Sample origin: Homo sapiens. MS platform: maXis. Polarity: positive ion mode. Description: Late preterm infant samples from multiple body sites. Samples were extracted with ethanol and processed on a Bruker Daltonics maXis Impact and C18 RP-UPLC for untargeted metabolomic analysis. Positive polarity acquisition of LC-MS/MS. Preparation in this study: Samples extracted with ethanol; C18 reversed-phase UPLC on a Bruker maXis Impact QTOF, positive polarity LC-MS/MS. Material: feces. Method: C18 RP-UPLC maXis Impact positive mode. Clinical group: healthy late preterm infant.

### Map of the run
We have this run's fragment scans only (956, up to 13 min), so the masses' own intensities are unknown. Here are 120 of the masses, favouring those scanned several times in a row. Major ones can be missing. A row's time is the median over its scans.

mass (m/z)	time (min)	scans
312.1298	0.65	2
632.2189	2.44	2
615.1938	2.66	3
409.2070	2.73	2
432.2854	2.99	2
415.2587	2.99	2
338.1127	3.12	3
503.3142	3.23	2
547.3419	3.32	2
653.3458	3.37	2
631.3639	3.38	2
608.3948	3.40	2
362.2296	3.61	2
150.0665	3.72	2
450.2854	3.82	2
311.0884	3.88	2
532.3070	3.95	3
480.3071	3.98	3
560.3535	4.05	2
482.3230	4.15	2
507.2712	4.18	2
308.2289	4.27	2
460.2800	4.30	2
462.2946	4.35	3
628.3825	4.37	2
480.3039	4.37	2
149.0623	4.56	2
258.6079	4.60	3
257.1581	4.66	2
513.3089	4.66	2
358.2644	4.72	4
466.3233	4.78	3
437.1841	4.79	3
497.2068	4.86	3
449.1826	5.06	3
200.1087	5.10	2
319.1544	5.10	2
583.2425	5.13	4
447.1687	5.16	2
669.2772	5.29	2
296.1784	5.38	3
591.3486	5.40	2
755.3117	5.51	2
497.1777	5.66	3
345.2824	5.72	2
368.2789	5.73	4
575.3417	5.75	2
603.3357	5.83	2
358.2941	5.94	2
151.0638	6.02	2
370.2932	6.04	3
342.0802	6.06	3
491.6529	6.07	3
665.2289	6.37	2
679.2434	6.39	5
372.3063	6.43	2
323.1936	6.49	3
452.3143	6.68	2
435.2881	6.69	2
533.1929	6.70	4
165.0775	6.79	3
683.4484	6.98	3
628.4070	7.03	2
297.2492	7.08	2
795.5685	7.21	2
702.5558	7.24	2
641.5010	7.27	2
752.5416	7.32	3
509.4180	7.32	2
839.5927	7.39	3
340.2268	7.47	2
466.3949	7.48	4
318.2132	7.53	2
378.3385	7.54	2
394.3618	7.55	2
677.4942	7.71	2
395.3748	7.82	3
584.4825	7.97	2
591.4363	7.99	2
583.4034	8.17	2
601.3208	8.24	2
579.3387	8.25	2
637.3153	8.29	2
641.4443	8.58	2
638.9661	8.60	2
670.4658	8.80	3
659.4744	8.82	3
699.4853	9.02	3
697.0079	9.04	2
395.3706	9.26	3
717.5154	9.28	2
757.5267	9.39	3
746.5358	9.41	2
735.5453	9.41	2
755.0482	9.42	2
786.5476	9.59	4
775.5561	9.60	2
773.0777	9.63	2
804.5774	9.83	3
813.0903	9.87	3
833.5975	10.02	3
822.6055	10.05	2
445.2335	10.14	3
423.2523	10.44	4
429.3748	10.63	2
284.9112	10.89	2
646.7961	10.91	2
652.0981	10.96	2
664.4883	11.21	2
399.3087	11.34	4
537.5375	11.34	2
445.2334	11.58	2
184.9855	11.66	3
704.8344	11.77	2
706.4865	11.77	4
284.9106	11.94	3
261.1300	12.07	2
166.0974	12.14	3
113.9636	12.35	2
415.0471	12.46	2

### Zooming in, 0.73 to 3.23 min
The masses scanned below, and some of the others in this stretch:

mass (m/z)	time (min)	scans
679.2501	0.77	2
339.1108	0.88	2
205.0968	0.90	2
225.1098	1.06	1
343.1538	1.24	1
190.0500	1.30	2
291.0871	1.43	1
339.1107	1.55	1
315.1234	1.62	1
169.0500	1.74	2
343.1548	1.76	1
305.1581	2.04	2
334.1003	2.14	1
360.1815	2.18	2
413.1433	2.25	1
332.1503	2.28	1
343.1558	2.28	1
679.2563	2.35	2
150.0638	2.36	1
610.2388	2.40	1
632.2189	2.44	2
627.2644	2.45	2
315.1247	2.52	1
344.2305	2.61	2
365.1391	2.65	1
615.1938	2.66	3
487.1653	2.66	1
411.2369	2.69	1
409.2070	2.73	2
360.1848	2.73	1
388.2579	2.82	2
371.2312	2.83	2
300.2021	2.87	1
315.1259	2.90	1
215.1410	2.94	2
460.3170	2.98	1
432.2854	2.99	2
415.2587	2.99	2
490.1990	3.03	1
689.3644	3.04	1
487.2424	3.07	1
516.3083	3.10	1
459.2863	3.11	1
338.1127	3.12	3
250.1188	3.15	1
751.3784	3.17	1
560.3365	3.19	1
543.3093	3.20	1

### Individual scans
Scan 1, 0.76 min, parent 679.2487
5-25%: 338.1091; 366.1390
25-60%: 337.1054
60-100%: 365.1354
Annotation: Formula candidates: C29H43O18+, score 0.29.

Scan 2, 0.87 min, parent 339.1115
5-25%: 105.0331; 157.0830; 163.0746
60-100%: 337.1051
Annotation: [M+Na]+ of C18H18O5; best candidate, uncertain: Diethylene glycol dibenzoate, O=C(OCCOCCOC(=O)c1ccccc1)c1ccccc1. What was isolated is the M+2 isotope of that ion. Confidence 0.63.

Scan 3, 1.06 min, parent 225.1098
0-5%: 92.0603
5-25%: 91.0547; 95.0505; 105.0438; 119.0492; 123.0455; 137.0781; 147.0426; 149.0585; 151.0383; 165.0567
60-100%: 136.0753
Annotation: Best ion formula, uncertain: C10H18NaO4+. This spectrum alone may not be enough to confirm it. Some main peaks are unassigned, so the spectrum may be mixed.

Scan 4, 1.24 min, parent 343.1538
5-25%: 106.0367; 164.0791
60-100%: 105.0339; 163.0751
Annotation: [M+H]+ of C20H22O5; best candidate, uncertain: Di(propylene glycol) dibenzoate, CC(COCC(C)OC(=O)c1ccccc1)OC(=O)c1ccccc1. Confidence 0.61. Likely class: Benzene and substituted derivatives.
Peak formulas, by exact mass:
  m/z 105.0339 C7H5O+
  m/z 163.0751 C10H11O2+
Structure candidates for C20H22O5 [M+H]+, most likely first:
  Di(propylene glycol) dibenzoate, CC(COCC(C)OC(=O)c1ccccc1)OC(=O)c1ccccc1 0.61
  2-(2-benzoyloxypropoxy)propyl benzoate, CC(COC(=O)c1ccccc1)OCC(C)OC(=O)c1ccccc1 0.11
  3-(3-benzoyloxypropoxy)propyl benzoate, O=C(OCCCOCCCOC(=O)c1ccccc1)c1ccccc1 0.10
  2-(1-benzoyloxypropan-2-yloxy)propyl benzoate, CC(COC(=O)c1ccccc1)OC(C)COC(=O)c1ccccc1 0.09
  something else 0.09

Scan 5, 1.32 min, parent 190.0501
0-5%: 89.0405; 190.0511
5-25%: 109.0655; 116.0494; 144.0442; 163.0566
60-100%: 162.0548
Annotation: Likely Kynurenic acid, O=C(O)c1cc(=O)c2ccccc2[nH]1 (C10H7NO3, [M+H]+). Confidence 0.79.
Peak formulas, by exact mass:
  m/z 89.0405 C7H5+
  m/z 116.0494 C8H6N+ loss of C2H2O3
  m/z 144.0442 C9H6NO+ loss of CH2O2
  m/z 162.0548 C9H8NO2+ loss of CO
  m/z 190.0511 precursor
Structure candidates for C10H7NO3 [M+H]+, most likely first:
  Kynurenic acid, O=C(O)c1cc(=O)c2ccccc2[nH]1 0.79
  8-hydroxy-2-quinolinecarboxylic acid, O=C(O)c1ccc2cccc(O)c2n1 0.05
  something else 0.16

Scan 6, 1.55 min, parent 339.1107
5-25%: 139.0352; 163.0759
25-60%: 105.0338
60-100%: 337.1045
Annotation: [M+Na]+ of C18H18O5; best candidate, uncertain: Diethylene glycol dibenzoate, O=C(OCCOCCOC(=O)c1ccccc1)c1ccccc1. What was isolated is the M+2 isotope of that ion. Confidence 0.67.

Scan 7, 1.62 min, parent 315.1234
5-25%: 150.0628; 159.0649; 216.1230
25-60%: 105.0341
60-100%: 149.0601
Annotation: [M+H]+ of C18H18O5; best candidate, uncertain: Diethylene glycol dibenzoate, O=C(OCCOCCOC(=O)c1ccccc1)c1ccccc1. Confidence 0.56.
Peak formulas, by exact mass:
  m/z 105.0341 C7H5O+
  m/z 149.0601 C9H9O2+
  m/z 159.0649 C7H11O4+
Structure candidates for C18H18O5 [M+H]+, most likely first:
  Diethylene glycol dibenzoate, O=C(OCCOCCOC(=O)c1ccccc1)c1ccccc1 0.56
  something else 0.44

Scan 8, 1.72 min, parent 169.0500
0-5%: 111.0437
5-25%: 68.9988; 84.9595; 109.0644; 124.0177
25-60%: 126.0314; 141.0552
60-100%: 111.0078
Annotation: [M+H]+ of C8H8O4; best candidate, uncertain: 2,6-Dimethoxyquinone, COC1=CC(=O)C=C(OC)C1=O. Confidence 0.60.
Peak formulas, by exact mass:
  m/z 68.9988 C3HO2+
  m/z 111.0078 C5H3O3+ loss of C3H6O
  m/z 111.0437 C6H7O2+ loss of C2H2O2
  m/z 141.0552 C7H9O3+ loss of CO
Structure candidates for C8H8O4 [M+H]+, most likely first:
  2,6-Dimethoxyquinone, COC1=CC(=O)C=C(OC)C1=O 0.60
  2,5-Dimethoxy-1,4-benzoquinone, COC1=CC(=O)C(OC)=CC1=O 0.14
  4,5-dimethoxycyclohexa-3,5-diene-1,2-dione, COC1=CC(=O)C(=O)C=C1OC 0.05
  3,5-dimethoxycyclohexa-3,5-diene-1,2-dione, COC1=CC(=O)C(=O)C(OC)=C1 0.04
  something else 0.17

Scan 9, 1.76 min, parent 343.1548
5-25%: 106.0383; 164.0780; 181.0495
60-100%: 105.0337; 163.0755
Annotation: [M+H]+ of C20H22O5; best candidate, uncertain: Di(propylene glycol) dibenzoate, CC(COCC(C)OC(=O)c1ccccc1)OC(=O)c1ccccc1. Confidence 0.61. Likely class: Benzene and substituted derivatives.
Peak formulas, by exact mass:
  m/z 105.0337 C7H5O+
  m/z 163.0755 C10H11O2+
  m/z 181.0495 C9H9O4+
Structure candidates for C20H22O5 [M+H]+, most likely first:
  Di(propylene glycol) dibenzoate, CC(COCC(C)OC(=O)c1ccccc1)OC(=O)c1ccccc1 0.61
  2-(2-benzoyloxypropoxy)propyl benzoate, CC(COC(=O)c1ccccc1)OCC(C)OC(=O)c1ccccc1 0.11
  3-(3-benzoyloxypropoxy)propyl benzoate, O=C(OCCCOCCCOC(=O)c1ccccc1)c1ccccc1 0.10
  2-(1-benzoyloxypropan-2-yloxy)propyl benzoate, CC(COC(=O)c1ccccc1)OC(C)COC(=O)c1ccccc1 0.09
  something else 0.09

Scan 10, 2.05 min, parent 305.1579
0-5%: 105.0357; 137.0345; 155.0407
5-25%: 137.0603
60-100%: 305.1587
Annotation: Likely Hexaethylene glycol, OCCOCCOCCOCCOCCOCCO (C12H26O7, [M+Na]+). Another ion of the same compound would help confirm this. Confidence 0.80.
Peak formulas, by exact mass:
  m/z 137.0603 C8H9O2+
  m/z 305.1587 precursor

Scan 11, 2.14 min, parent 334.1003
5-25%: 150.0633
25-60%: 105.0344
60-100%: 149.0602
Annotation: Not annotated.

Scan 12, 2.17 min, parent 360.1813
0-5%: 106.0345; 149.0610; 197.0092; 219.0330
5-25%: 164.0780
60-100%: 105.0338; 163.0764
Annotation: [M+NH4]+ of C20H22O5; best candidate, uncertain: Di(propylene glycol) dibenzoate, CC(COCC(C)OC(=O)c1ccccc1)OC(=O)c1ccccc1. Confidence 0.63. Likely class: Benzene and substituted derivatives.
Peak formulas, by exact mass:
  m/z 105.0338 C7H5O+
  m/z 149.0610 C9H9O2+
  m/z 163.0764 C10H11O2+
Structure candidates for C20H22O5 [M+NH4]+, most likely first:
  Di(propylene glycol) dibenzoate, CC(COCC(C)OC(=O)c1ccccc1)OC(=O)c1ccccc1 0.63
  2-(2-benzoyloxypropoxy)propyl benzoate, CC(COC(=O)c1ccccc1)OCC(C)OC(=O)c1ccccc1 0.14
  2-(1-benzoyloxypropan-2-yloxy)propyl benzoate, CC(COC(=O)c1ccccc1)OC(C)COC(=O)c1ccccc1 0.06
  3-(3-benzoyloxypropoxy)propyl benzoate, O=C(OCCCOCCCOC(=O)c1ccccc1)c1ccccc1 0.04
  something else 0.13

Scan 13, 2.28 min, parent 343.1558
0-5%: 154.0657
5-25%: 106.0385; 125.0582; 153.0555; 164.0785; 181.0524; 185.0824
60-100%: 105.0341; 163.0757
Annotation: [M+H]+ of C20H22O5; best candidate, uncertain: Di(propylene glycol) dibenzoate, CC(COCC(C)OC(=O)c1ccccc1)OC(=O)c1ccccc1. Confidence 0.59. Likely class: Benzene and substituted derivatives.
Peak formulas, by exact mass:
  m/z 105.0341 C7H5O+
  m/z 125.0582 C7H9O2+
  m/z 153.0555 C8H9O3+
  m/z 163.0757 C10H11O2+
  m/z 185.0824 C9H13O4+
Structure candidates for C20H22O5 [M+H]+, most likely first:
  Di(propylene glycol) dibenzoate, CC(COCC(C)OC(=O)c1ccccc1)OC(=O)c1ccccc1 0.59
  2-(2-benzoyloxypropoxy)propyl benzoate, CC(COC(=O)c1ccccc1)OCC(C)OC(=O)c1ccccc1 0.11
  3-(3-benzoyloxypropoxy)propyl benzoate, O=C(OCCCOCCCOC(=O)c1ccccc1)c1ccccc1 0.10
  2-(1-benzoyloxypropan-2-yloxy)propyl benzoate, CC(COC(=O)c1ccccc1)OC(C)COC(=O)c1ccccc1 0.09
  something else 0.11

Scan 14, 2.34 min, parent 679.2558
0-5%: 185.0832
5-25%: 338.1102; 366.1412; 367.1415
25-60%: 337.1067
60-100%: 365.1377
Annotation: Formula candidates: C40H39O10+, score 0.20; C33H43O15+, score 0.17.

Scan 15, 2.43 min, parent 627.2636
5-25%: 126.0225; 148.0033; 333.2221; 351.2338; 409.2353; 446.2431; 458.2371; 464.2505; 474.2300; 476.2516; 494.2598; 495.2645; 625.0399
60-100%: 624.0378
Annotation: Ion C26H47N2O11S2+, likely [M+NH4]+ of C26H43NO11S2; structure open. Confidence 0.91. Likely class: Steroids and steroid derivatives. Another ion of the same compound would help confirm this.
Peak formulas, by exact mass:
  m/z 126.0225 C2H8NO3S+

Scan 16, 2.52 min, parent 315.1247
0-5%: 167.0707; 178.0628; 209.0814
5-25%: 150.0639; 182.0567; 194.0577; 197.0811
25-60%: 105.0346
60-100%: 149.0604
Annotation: Likely Diethylene glycol dibenzoate, O=C(OCCOCCOC(=O)c1ccccc1)c1ccccc1 (C18H18O5, [M+H]+). Confidence 0.86. Likely class: Benzene and substituted derivatives.
Peak formulas, by exact mass:
  m/z 105.0346 C7H5O+ benzoyl
  m/z 149.0604 C9H9O2+
  m/z 167.0707 C9H11O3+
  m/z 197.0811 C10H13O4+
  m/z 209.0814 C11H13O4+
Structure candidates for C18H18O5 [M+H]+, most likely first:
  Diethylene glycol dibenzoate, O=C(OCCOCCOC(=O)c1ccccc1)c1ccccc1 0.86
  something else 0.14

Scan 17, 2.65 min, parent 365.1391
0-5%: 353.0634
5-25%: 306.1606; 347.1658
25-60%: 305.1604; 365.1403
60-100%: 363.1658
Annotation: Best ion formula, uncertain: C20H22NaO5+. Another ion of the same compound would help confirm this. Some main peaks are unassigned, so the spectrum may be mixed.

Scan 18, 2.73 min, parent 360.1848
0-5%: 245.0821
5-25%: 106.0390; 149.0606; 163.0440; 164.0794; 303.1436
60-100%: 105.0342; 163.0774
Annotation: [M+NH4]+ of C20H22O5; best candidate, uncertain: Di(propylene glycol) dibenzoate, CC(COCC(C)OC(=O)c1ccccc1)OC(=O)c1ccccc1. Confidence 0.62. Likely class: Benzene and substituted derivatives.
Peak formulas, by exact mass:
  m/z 105.0342 C7H5O+
  m/z 149.0606 C9H9O2+
  m/z 163.0774 C10H11O2+
  m/z 245.0821 C14H13O4+
Structure candidates for C20H22O5 [M+NH4]+, most likely first:
  Di(propylene glycol) dibenzoate, CC(COCC(C)OC(=O)c1ccccc1)OC(=O)c1ccccc1 0.62
  2-(2-benzoyloxypropoxy)propyl benzoate, CC(COC(=O)c1ccccc1)OCC(C)OC(=O)c1ccccc1 0.14
  2-(1-benzoyloxypropan-2-yloxy)propyl benzoate, CC(COC(=O)c1ccccc1)OC(C)COC(=O)c1ccccc1 0.06
  3-(3-benzoyloxypropoxy)propyl benzoate, O=C(OCCCOCCCOC(=O)c1ccccc1)c1ccccc1 0.04
  something else 0.14

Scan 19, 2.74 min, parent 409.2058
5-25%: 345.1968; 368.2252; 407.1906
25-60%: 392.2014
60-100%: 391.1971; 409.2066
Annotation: Precursor loses H2O to 391.1971. Formula candidates: C25H30ClN2O+, score 0.33; C17H30N4NaO6+, score 0.15.

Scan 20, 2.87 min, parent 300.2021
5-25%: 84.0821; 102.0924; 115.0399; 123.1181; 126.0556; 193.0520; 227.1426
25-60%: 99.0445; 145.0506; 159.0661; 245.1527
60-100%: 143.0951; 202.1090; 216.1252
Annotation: Low-mass fragments fit 123.1181 C9H15+, 84.0821 C5H10N+.

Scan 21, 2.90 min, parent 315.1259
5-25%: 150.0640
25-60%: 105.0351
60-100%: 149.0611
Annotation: [M+H]+ of C18H18O5; probably Diethylene glycol dibenzoate, O=C(OCCOCCOC(=O)c1ccccc1)c1ccccc1 or a near isomer. Confidence 0.89.
Peak formulas, by exact mass:
  m/z 105.0351 C7H5O+
  m/z 149.0611 C9H9O2+
Structure candidates for C18H18O5 [M+H]+, most likely first:
  Diethylene glycol dibenzoate, O=C(OCCOCCOC(=O)c1ccccc1)c1ccccc1 0.48
  something else 0.52

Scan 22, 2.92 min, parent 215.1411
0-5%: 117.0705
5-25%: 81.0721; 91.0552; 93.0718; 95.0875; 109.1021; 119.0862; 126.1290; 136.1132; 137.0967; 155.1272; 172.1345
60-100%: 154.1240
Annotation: Best ion formula, uncertain: C10H19N2O3+. Confidence 0.63.
Peak formulas, by exact mass:
  m/z 91.0552 C7H7+
  m/z 93.0718 C7H9+
  m/z 95.0875 C7H11+
  m/z 109.1021 C8H13+
  m/z 117.0705 C9H9+
  m/z 119.0862 C9H11+
  m/z 126.1290 C8H16N+ loss of C2H3NO3
  m/z 136.1132 C9H14N+ loss of CH5NO3
  m/z 137.0967 C9H13O+ loss of CH6N2O2
  m/z 154.1240 C9H16NO+ loss of CH3NO2
  m/z 172.1345 C9H18NO2+ loss of HNCO
Structure candidates for C10H18N2O3 [M+H]+, most likely first:
  2-[1-[(carbamoylamino)methyl]cyclohexyl]acetic acid, NC(=O)NCC1(CC(=O)O)CCCCC1 0.23
  something else 0.77

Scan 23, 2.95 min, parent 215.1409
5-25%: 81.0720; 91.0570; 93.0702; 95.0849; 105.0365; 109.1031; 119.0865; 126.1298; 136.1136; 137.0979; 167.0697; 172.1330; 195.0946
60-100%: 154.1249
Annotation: Best ion formula, uncertain: C10H19N2O3+. Some main peaks are unassigned, so the spectrum may be mixed.

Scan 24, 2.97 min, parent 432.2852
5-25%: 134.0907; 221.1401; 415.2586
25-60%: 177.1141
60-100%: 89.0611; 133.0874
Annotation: Likely Nonaethylene glycol, OCCOCCOCCOCCOCCOCCOCCOCCOCCO (C18H38O10, [M+NH4]+). Confidence 0.88. Likely class: Organooxygen compounds.
Peak formulas, by exact mass:
  m/z 89.0611 C4H9O2+
  m/z 133.0874 C6H13O3+
  m/z 177.1141 C8H17O4+
  m/z 221.1401 C10H21O5+
  m/z 415.2586 C18H39O10+ loss of NH3
Structure candidates for C18H38O10 [M+NH4]+, most likely first:
  Nonaethylene glycol, OCCOCCOCCOCCOCCOCCOCCOCCOCCO 0.88
  something else 0.12

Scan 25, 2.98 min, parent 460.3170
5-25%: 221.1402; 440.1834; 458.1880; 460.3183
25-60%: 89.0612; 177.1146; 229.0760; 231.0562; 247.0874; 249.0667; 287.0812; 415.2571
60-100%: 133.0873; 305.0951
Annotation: Best ion formula, uncertain: C20H46NO10+. This scan alone may not settle the call. Some main peaks are unassigned, so the spectrum may be mixed.

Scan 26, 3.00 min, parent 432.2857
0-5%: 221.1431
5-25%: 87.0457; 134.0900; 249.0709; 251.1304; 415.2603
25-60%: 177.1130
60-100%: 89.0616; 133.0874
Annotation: Likely Nonaethylene glycol, OCCOCCOCCOCCOCCOCCOCCOCCOCCO (C18H38O10, [M+NH4]+). Confidence 0.87. Likely class: Organooxygen compounds.
Peak formulas, by exact mass:
  m/z 87.0457 C4H7O2+
  m/z 89.0616 C4H9O2+
  m/z 133.0874 C6H13O3+
  m/z 177.1130 C8H17O4+
Structure candidates for C18H38O10 [M+NH4]+, most likely first:
  Nonaethylene glycol, OCCOCCOCCOCCOCCOCCOCCOCCOCCO 0.87
  something else 0.13

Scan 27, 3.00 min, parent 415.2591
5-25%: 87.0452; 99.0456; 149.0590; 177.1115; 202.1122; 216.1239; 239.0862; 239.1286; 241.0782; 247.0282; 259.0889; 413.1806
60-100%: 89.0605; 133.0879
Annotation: Comes out with scan 24, and the two masses fit one molecule, C18H38O10, as [M+NH4]+ there and [M+H]+ here. Likely Nonaethylene glycol, OCCOCCOCCOCCOCCOCCOCCOCCOCCO (C18H38O10, [M+H]+). Confidence 0.76. Likely class: Organooxygen compounds.
Peak formulas, by exact mass:
  m/z 87.0452 C4H7O2+
  m/z 89.0605 C4H9O2+
  m/z 99.0456 C5H7O2+
  m/z 133.0879 C6H13O3+
  m/z 149.0590 C9H9O2+
  m/z 177.1115 C8H17O4+
Structure candidates for C18H38O10 [M+H]+, most likely first:
  Nonaethylene glycol, OCCOCCOCCOCCOCCOCCOCCOCCOCCO 0.76
  something else 0.24

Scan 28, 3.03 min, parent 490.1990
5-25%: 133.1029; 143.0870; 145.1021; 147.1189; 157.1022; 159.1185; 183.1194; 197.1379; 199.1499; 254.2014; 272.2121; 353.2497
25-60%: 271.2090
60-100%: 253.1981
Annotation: Unknown.

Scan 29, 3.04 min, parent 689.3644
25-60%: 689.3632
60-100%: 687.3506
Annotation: Formula candidates: C30H57O17+, score 0.12.

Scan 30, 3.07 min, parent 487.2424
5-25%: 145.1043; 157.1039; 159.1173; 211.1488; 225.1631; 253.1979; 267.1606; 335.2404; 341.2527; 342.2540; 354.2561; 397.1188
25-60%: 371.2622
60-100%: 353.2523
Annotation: Best ion formula, uncertain: C24H39O8S+. This scan alone may not settle the call. Confidence 0.68.
Peak formulas, by exact mass:
  m/z 145.1043 C8H17S+
  m/z 157.1039 C9H17S+
  m/z 159.1173 C12H15+
  m/z 211.1488 C16H19+
  m/z 225.1631 C17H21+
  m/z 341.2527 C20H37O2S+
  m/z 371.2622 C21H39O3S+
Structure candidates for C24H38O8S [M+H]+, most likely first:
  CC(CCC(=O)O)C1CCC2C3C(OS(=O)(=O)O)CC4CC(=O)CCC4(C)C3CC(O)C12C 0.14
  something else 0.86

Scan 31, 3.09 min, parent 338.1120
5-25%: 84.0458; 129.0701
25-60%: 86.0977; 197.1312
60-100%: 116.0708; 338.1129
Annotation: Low-mass fragments fit 116.0708 C5H10NO2+, 86.0977 C5H12N+, 84.0458 C4H6NO+. Formula candidates: C11H21N3O7P+, score 0.15.

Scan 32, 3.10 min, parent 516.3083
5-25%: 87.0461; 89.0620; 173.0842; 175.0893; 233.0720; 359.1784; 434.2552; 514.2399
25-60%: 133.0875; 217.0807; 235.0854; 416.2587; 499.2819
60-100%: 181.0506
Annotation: Best ion formula, uncertain: C22H46NO12+. This scan alone may not settle the call. Confidence 0.73.
Peak formulas, by exact mass:
  m/z 87.0461 C4H7O2+
  m/z 133.0875 C6H13O3+
  m/z 181.0506 C9H9O4+
  m/z 499.2819 C22H43O12+ loss of NH3

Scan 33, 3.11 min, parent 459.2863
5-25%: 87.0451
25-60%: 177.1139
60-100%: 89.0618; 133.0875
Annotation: Likely decaethylene glycol, OCCOCCOCCOCCOCCOCCOCCOCCOCCOCCO (C20H42O11, [M+H]+). Confidence 0.87. Likely class: Organooxygen compounds.
Peak formulas, by exact mass:
  m/z 87.0451 C4H7O2+
  m/z 89.0618 C4H9O2+
  m/z 133.0875 C6H13O3+
  m/z 177.1139 C8H17O4+
Structure candidates for C20H42O11 [M+H]+, most likely first:
  decaethylene glycol, OCCOCCOCCOCCOCCOCCOCCOCCOCCOCCO 0.87
  something else 0.13

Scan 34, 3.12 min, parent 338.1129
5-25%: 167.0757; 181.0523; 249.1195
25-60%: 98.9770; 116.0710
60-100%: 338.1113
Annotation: Best ion formula, uncertain: C18H18NaO5+. What was isolated is the M+1 isotope of that ion.

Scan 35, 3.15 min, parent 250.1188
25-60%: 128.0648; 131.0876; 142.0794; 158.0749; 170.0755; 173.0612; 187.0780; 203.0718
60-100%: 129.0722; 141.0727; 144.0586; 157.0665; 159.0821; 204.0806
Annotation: Best ion formula, uncertain: C14H17O4+. What was isolated is the M+1 isotope of that ion. Confidence 0.83.

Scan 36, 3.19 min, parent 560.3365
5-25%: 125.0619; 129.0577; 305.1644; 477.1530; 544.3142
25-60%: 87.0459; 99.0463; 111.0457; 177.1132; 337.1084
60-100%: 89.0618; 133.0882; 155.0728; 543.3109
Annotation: Precursor loses NH3 to 543.3109. Low-mass fragments fit 125.0619 C7H9O2+, 89.0618 C4H9O2+, 87.0459 C4H7O2+.

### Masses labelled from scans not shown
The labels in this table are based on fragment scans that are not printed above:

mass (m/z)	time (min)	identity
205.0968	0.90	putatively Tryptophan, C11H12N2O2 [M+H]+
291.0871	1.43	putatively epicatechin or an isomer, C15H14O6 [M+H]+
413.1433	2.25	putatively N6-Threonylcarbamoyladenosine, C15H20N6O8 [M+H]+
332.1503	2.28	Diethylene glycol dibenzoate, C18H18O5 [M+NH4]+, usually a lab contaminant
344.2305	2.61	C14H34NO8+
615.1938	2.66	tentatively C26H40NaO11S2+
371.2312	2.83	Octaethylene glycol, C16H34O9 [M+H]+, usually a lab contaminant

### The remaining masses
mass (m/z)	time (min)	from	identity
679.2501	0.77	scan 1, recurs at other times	unlabelled (perhaps background, or a peak's tail)
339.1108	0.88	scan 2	perhaps an isotope peak of C18H18NaO5+
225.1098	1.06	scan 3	tentatively C10H18NaO4+ (the spectrum may be mixed)
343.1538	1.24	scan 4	tentatively Di(propylene glycol) dibenzoate, C20H22O5 [M+H]+, usually a lab contaminant
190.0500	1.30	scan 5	likely Kynurenic acid, C10H7NO3 [M+H]+
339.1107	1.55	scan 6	perhaps an isotope peak of C18H18NaO5+
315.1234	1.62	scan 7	tentatively Diethylene glycol dibenzoate, C18H18O5 [M+H]+, usually a lab contaminant
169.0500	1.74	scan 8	tentatively 2,6-Dimethoxyquinone, C8H8O4 [M+H]+
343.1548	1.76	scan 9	tentatively Di(propylene glycol) dibenzoate, C20H22O5 [M+H]+, usually a lab contaminant
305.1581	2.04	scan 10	likely Hexaethylene glycol, C12H26O7 [M+Na]+, usually a lab contaminant
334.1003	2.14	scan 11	unlabelled
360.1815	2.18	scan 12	tentatively Di(propylene glycol) dibenzoate, C20H22O5 [M+NH4]+, usually a lab contaminant
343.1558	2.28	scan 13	tentatively Di(propylene glycol) dibenzoate, C20H22O5 [M+H]+, usually a lab contaminant
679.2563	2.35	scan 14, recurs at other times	unlabelled (perhaps background, or a peak's tail)
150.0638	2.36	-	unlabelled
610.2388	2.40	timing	probably [M+H]+ of the molecule that gives 627.2644 (C26H43NO11S2)
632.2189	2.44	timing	probably [M+Na]+ of the molecule that gives 627.2644 (C26H43NO11S2)
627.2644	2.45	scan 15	probably C26H43NO11S2 [M+NH4]+
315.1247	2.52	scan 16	likely Diethylene glycol dibenzoate, C18H18O5 [M+H]+, usually a lab contaminant
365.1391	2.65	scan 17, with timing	probably [M+Na]+ of the molecule that gives 360.1848 (tentatively Di(propylene glycol) dibenzoate), usually a lab contaminant
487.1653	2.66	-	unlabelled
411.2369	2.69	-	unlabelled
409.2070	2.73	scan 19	unlabelled
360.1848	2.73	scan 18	tentatively Di(propylene glycol) dibenzoate, C20H22O5 [M+NH4]+, usually a lab contaminant
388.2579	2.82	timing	probably [M+NH4]+ of the molecule that gives 371.2312 (Octaethylene glycol), usually a lab contaminant
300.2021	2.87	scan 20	unlabelled
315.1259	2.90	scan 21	likely Diethylene glycol dibenzoate or an isomer, C18H18O5 [M+H]+, usually a lab contaminant
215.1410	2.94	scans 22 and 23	tentatively C10H19N2O3+
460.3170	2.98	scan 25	tentatively C20H46NO10+ (the spectrum may be mixed)
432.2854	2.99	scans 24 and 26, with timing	probably [M+NH4]+ of the molecule that gives 415.2587 (likely Nonaethylene glycol), usually a lab contaminant
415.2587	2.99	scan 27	likely Nonaethylene glycol, C18H38O10 [M+H]+, usually a lab contaminant
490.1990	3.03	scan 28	unlabelled
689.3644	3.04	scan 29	unlabelled
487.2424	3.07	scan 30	tentatively C24H39O8S+
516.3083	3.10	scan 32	tentatively C22H46NO12+, in a PEG-type series, so probably a contaminant
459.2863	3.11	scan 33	likely decaethylene glycol, C20H42O11 [M+H]+, usually a lab contaminant
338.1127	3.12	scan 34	perhaps an isotope peak of C18H18NaO5+
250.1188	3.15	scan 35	perhaps an isotope peak of C14H17O4+
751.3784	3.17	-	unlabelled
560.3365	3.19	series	probably a PEG-type polymer or detergent, in a series 44.026 Da apart in neutral mass
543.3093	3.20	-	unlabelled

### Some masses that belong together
- At 2.45 min, 3 masses probably come from one molecule, C26H43NO11S2: 627.2644 [M+NH4]+, 610.2388 [M+H]+ and 632.2189 [M+Na]+.
- At 2.73 min, 2 masses probably come from one molecule, tentatively Di(propylene glycol) dibenzoate (C20H22O5), usually a lab contaminant: 360.1848 [M+NH4]+ and 365.1391 [M+Na]+.
- At 2.83 min, 2 masses probably come from one molecule, Octaethylene glycol (C16H34O9), usually a lab contaminant: 371.2312 [M+H]+ and 388.2579 [M+NH4]+.
- At 2.99 min, 2 masses probably come from one molecule, likely Nonaethylene glycol (C18H38O10), usually a lab contaminant: 415.2587 [M+H]+ and 432.2854 [M+NH4]+.